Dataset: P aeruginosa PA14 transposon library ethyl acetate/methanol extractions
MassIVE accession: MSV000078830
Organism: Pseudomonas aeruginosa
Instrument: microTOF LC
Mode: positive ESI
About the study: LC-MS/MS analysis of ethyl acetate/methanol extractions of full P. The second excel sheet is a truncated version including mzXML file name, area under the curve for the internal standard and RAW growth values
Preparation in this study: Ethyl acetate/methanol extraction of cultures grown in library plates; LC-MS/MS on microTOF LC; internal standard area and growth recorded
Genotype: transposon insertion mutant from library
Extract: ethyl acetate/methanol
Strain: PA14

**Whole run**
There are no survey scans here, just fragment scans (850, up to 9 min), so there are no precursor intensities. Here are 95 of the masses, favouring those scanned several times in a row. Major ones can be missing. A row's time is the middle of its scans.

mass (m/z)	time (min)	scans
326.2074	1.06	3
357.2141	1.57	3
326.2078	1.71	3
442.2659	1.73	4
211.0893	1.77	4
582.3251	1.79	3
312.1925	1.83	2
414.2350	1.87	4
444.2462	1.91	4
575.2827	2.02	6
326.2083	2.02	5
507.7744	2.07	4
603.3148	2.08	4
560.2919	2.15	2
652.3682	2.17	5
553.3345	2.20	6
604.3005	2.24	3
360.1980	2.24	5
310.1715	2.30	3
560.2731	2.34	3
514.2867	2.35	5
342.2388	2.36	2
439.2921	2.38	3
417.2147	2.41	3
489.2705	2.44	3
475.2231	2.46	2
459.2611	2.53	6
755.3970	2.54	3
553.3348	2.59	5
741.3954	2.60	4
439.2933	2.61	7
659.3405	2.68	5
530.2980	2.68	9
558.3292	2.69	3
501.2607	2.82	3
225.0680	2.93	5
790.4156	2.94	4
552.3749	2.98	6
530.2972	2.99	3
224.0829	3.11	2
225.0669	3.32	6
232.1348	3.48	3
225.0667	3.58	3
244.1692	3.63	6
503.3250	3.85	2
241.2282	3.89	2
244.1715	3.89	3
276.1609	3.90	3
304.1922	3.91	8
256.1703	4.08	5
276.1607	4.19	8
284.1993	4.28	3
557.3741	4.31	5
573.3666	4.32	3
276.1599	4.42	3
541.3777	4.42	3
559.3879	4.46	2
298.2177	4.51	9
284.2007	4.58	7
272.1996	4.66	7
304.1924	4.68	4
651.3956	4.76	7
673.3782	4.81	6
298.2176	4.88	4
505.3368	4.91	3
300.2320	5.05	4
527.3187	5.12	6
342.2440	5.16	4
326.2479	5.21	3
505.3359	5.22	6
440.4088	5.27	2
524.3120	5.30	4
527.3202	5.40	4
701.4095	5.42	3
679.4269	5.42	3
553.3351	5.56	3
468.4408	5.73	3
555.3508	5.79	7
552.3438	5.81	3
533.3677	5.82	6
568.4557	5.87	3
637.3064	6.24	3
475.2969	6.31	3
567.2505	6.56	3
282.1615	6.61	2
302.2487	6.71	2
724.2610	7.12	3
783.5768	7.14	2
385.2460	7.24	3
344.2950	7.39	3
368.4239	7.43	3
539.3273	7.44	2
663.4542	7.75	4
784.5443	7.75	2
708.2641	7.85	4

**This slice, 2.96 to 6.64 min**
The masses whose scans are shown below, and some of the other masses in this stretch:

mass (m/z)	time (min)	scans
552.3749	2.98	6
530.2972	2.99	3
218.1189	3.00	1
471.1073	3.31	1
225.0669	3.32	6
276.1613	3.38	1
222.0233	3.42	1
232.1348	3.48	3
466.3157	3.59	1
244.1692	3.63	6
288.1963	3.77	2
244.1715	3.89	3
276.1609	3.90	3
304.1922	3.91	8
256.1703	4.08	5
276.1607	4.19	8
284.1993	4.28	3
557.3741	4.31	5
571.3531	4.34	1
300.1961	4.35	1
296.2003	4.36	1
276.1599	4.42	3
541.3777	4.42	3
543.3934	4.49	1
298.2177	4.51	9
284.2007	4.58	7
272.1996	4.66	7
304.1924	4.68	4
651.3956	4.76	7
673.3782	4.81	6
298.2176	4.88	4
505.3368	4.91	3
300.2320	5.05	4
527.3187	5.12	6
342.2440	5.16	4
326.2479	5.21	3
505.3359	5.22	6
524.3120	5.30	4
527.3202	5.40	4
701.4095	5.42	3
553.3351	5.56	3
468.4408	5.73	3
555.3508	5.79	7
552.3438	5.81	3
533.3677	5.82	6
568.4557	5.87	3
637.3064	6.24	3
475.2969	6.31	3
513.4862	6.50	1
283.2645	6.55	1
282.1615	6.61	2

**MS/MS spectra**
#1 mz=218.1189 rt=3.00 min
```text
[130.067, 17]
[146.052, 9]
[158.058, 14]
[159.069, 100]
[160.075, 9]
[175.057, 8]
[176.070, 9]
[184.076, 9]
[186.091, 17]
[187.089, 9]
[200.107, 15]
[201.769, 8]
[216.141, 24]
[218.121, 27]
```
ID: Ion formula probably C13H16NO2+.
Fragment ions:
130.067: C9H8N+ (C4H8O2 lost)
158.058: C10H8NO+ (C3H8O lost)
160.075: C10H10NO+ (C3H6O lost)
176.070: C10H10NO2+ (C3H6 lost)
184.076: C12H10NO+
186.091: C12H12NO+ (CH4O lost)
200.107: C13H14NO+ (H2O lost)

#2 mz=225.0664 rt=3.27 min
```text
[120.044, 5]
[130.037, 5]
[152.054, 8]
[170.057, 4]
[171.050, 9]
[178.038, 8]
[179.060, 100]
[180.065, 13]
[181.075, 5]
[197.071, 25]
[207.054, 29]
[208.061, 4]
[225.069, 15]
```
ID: Best structure, with high confidence: phenazine-1-carboxylic acid, O=C(O)c1cccc2nc3ccccc3nc12 (C13H8N2O2, [M+H]+). Class: Diazanaphthalenes.
Fragment ions:
120.044: C7H6NO+
179.060: C12H7N2+ (CH2O2 lost)
181.075: C12H9N2+ (CO2 lost)
197.071: C12H9N2O+ (CO lost)
207.054: C13H7N2O+ (H2O lost)
Chance of each structure for C13H8N2O2 [M+H]+:
phenazine-1-carboxylic acid, O=C(O)c1cccc2nc3ccccc3nc12 (96%)
something else (4%)

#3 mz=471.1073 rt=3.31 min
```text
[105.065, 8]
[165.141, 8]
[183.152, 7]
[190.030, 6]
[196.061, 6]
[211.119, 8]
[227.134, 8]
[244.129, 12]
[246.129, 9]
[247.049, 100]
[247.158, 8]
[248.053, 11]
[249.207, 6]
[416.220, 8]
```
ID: Comes out with scan 2, and together they fit one molecule, C13H8N2O2, as [M+H]+ there and [2M+Na]+ here. The ion is then C26H16N4NaO4+.

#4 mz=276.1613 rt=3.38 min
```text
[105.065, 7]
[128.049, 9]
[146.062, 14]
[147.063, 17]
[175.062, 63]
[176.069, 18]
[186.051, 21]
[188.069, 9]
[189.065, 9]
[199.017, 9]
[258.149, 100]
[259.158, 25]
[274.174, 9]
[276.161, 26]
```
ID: Ion formula probably C16H22NO3+.
Fragment ions:
128.049: C9H6N+
146.062: C9H8NO+
176.069: C10H10NO2+
188.069: C11H10NO2+ (C5H12O lost)
258.149: C16H20NO2+ (H2O lost)
276.161: C16H22NO3+ (precursor)
Chance of each structure for C16H21NO3 [M+H]+:
Annotine, CC12CC34C5CCCN3CC=CC4(O)C1CC5OC2=O (15%)
3-cyclohexyl-3-hydroxy-6-methoxy-7-methyl-1H-indol-2-one, COc1ccc2c(c1C)NC(=O)C2(O)C1CCCCC1 (4%)
something else (81%)

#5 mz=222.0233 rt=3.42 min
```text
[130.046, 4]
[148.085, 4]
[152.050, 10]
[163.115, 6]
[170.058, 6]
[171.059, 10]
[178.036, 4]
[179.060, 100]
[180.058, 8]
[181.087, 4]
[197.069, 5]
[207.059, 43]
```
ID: Likely calcium adduct ion: CaC9H12NOS+.

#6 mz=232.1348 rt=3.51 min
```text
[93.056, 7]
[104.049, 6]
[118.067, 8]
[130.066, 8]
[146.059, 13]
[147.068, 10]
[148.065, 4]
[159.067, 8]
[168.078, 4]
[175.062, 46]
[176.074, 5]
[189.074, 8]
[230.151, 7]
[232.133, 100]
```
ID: Likely formula C14H17NO2 ([M+H]+, ion C14H18NO2+).
Fragment ions:
104.049: C7H6N+
118.067: C8H8N+
130.066: C9H8N+
146.059: C9H8NO+ (C5H10O lost)
232.133: C14H18NO2+ (precursor)

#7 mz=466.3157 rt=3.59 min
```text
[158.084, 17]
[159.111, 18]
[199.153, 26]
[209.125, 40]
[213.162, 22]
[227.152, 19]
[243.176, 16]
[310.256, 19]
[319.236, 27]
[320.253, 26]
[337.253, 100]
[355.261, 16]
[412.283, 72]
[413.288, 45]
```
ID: Likely glycocholic acid, CC(CCC(=O)NCC(=O)O)C1CCC2C3C(O)CC4CC(O)CCC4(C)C3CC(O)C12C (C26H43NO6, [M+H]+). Class: Steroids and steroid derivatives.
Fragment ions:
213.162: C16H21+
243.176: C17H23O+
337.253: C24H33O+
355.261: C24H35O2+
412.283: C26H38NO3+ (3 H2O lost)
413.288: C23H41O6+ (C3H3N lost)
Chance of each structure for C26H43NO6 [M+H]+:
glycocholic acid, CC(CCC(=O)NCC(=O)O)C1CCC2C3C(O)CC4CC(O)CCC4(C)C3CC(O)C12C (78%)
CC(CCC(=O)NCC(=O)O)C1CCC2C3(O)CCC4CC(O)CCC4(C)C3CC(O)C12C (8%)
something else (14%)

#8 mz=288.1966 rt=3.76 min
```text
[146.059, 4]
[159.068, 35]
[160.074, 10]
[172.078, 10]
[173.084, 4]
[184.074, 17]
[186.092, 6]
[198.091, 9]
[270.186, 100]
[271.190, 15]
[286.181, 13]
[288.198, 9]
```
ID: Ion formula probably C18H26NO2+. This scan alone may not settle the call.
Fragment ions:
146.059: C9H8NO+
172.078: C11H10NO+
186.092: C12H12NO+
270.186: C18H24NO+ (H2O lost)
288.198: C18H26NO2+ (precursor)

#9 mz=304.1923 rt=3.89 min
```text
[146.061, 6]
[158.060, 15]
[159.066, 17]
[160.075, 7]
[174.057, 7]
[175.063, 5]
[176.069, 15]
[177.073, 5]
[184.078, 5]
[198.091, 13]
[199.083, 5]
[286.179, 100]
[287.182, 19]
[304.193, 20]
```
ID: Ion formula probably C18H26NO3+.
Fragment ions:
146.061: C9H8NO+
158.060: C10H8NO+
160.075: C10H10NO+
176.069: C10H10NO2+
286.179: C18H24NO2+ (H2O lost)
304.193: C18H26NO3+ (precursor)

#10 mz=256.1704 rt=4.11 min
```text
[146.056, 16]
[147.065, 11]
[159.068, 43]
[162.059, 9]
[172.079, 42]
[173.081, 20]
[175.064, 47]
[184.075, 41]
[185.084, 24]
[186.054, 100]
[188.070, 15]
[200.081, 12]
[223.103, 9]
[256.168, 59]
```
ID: Likely calcium adduct ion: CaC13H28O2+.

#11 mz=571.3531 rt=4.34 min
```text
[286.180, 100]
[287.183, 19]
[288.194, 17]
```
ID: Ion formula probably C36H47N2O4+. Another ion of the same compound would help confirm this.
Fragment ions:
286.180: C18H24NO2+
288.194: C18H26NO2+

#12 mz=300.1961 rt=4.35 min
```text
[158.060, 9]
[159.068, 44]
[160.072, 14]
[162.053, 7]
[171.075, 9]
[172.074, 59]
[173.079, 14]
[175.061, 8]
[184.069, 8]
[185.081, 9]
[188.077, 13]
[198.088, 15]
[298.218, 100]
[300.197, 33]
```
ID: Likely formula C19H25NO2 ([M+H]+, ion C19H26NO2+).

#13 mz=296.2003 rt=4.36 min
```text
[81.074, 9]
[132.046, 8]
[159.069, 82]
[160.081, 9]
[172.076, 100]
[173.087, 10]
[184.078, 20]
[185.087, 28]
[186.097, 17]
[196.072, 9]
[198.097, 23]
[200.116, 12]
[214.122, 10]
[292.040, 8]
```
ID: Ion formula probably C20H26NO+. This scan alone may not settle the call.
Fragment ions:
172.076: C11H10NO+
184.078: C12H10NO+
214.122: C14H16NO+ (C6H10 lost)

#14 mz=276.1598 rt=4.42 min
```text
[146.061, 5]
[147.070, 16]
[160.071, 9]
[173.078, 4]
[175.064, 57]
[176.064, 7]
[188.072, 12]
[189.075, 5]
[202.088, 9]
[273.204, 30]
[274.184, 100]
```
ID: Likely formula C16H21NO3 ([M+H]+, ion C16H22NO3+). Much of the strong signal is not assigned to this ion.

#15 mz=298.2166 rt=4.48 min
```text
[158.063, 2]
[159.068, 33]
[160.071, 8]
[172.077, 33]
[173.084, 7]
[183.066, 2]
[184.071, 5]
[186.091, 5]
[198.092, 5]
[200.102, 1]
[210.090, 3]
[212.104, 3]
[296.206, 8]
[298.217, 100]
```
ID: Tentatively CCCCCCCCC=CCc1cc(=O)c2ccccc2[nH]1 or a related isomer (C20H27NO, [M+H]+). Class: Quinolines and derivatives.
Fragment ions:
172.077: C11H10NO+
186.091: C12H12NO+
198.092: C13H12NO+
212.104: C14H14NO+ (C6H14 lost)
298.217: C20H28NO+ (precursor)

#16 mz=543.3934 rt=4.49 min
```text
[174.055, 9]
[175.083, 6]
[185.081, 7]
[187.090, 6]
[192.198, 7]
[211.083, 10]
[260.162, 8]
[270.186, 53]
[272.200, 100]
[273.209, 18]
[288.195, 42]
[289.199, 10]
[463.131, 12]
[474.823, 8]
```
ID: Ion formula probably C36H51N2O2+.
Fragment ions:
174.055: C10H8NO2+
260.162: C16H22NO2+
270.186: C18H24NO+
272.200: C18H26NO+
288.195: C18H26NO2+

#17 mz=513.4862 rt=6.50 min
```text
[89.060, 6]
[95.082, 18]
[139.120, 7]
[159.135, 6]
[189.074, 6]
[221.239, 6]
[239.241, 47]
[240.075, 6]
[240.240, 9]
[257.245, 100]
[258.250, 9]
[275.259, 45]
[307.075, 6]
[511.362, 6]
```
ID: Ion formula probably C32H65O4+.
Fragment ions:
257.245: C16H33O2+
275.259: C16H35O3+

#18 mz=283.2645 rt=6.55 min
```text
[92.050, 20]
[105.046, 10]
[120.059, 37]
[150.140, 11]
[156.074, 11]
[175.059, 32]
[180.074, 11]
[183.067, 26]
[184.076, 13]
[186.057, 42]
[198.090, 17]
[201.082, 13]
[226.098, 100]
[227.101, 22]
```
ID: Ion formula probably C18H35O2+. This scan alone may not settle the call. Much of the strong signal is not assigned to this ion.

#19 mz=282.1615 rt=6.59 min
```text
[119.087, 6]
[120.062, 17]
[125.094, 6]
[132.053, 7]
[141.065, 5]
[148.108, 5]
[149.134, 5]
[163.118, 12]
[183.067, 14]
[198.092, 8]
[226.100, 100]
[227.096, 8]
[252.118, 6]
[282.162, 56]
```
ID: Likely formula C17H19N3O ([M+H]+, ion C17H20N3O+). This scan alone may not settle the call.
Fragment ions:
119.087: C9H11+
149.134: C11H17+
198.092: C13H12NO+ (C4H8N2 lost)
226.100: C13H12N3O+ (C4H8 lost)
282.162: C17H20N3O+ (precursor)

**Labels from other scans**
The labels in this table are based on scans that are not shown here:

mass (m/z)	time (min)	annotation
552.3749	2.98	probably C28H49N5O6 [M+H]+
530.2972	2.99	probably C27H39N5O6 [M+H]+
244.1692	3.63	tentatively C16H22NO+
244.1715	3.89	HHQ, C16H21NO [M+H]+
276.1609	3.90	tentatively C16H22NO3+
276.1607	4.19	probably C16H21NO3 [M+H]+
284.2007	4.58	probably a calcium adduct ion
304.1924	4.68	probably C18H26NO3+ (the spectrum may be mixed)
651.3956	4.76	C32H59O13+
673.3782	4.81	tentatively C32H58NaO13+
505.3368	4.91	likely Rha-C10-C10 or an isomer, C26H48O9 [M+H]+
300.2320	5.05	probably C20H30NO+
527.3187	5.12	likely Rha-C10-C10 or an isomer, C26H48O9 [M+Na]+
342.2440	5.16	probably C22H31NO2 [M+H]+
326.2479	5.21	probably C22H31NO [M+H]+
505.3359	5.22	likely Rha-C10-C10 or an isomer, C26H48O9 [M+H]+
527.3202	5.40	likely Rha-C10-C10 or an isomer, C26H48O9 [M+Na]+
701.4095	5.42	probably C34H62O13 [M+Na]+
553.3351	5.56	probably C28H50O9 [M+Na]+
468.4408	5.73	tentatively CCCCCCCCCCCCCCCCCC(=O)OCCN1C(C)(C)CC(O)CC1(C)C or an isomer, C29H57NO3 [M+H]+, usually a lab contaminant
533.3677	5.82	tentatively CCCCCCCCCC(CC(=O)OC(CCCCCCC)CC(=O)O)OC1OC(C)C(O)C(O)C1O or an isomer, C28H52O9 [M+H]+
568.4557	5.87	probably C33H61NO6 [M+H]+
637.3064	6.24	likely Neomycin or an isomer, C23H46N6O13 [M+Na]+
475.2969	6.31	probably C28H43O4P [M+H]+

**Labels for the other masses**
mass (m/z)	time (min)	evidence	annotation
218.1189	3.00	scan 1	tentatively C13H16NO2+
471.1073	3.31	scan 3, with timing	probably [2M+Na]+ of the molecule that gives 225.0669 (phenazine-1-carboxylic acid)
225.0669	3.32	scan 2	phenazine-1-carboxylic acid, C13H8N2O2 [M+H]+
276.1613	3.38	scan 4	tentatively C16H22NO3+
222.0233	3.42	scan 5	probably a calcium adduct ion
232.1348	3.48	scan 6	probably C14H17NO2 [M+H]+
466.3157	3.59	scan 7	likely glycocholic acid, C26H43NO6 [M+H]+
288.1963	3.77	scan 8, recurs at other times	tentatively C18H26NO2+ (perhaps background, or a peak's tail)
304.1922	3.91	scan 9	tentatively C18H26NO3+
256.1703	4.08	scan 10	probably a calcium adduct ion
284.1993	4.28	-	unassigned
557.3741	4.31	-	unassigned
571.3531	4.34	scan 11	tentatively C36H47N2O4+
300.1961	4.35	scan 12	probably C19H25NO2 [M+H]+
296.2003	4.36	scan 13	tentatively C20H26NO+
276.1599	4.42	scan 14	probably C16H21NO3 [M+H]+ (the spectrum may be mixed)
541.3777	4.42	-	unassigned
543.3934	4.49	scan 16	tentatively C36H51N2O2+
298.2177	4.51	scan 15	tentatively CCCCCCCCC=CCc1cc(=O)c2ccccc2[nH]1 or an isomer, C20H27NO [M+H]+
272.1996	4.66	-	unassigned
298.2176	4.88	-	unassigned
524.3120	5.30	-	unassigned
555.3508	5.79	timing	probably [M+Na]+ of the molecule that gives 533.3677 (C28H52O9)
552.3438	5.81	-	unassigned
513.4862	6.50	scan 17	tentatively C32H65O4+
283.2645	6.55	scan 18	tentatively C18H35O2+ (the spectrum may be mixed)
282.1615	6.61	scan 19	probably C17H19N3O [M+H]+

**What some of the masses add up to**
- At 3.32 min, 2 masses probably come from one molecule, phenazine-1-carboxylic acid (C13H8N2O2): 225.0669 [M+H]+ and 471.1073 [2M+Na]+.
- At 5.82 min, 2 masses probably come from one molecule, tentatively CCCCCCCCCC(CC(=O)OC(CCCCCCC)CC(=O)O)OC1OC(C)C(O)C(O)C1O or an isomer (C28H52O9): 533.3677 [M+H]+ and 555.3508 [M+Na]+.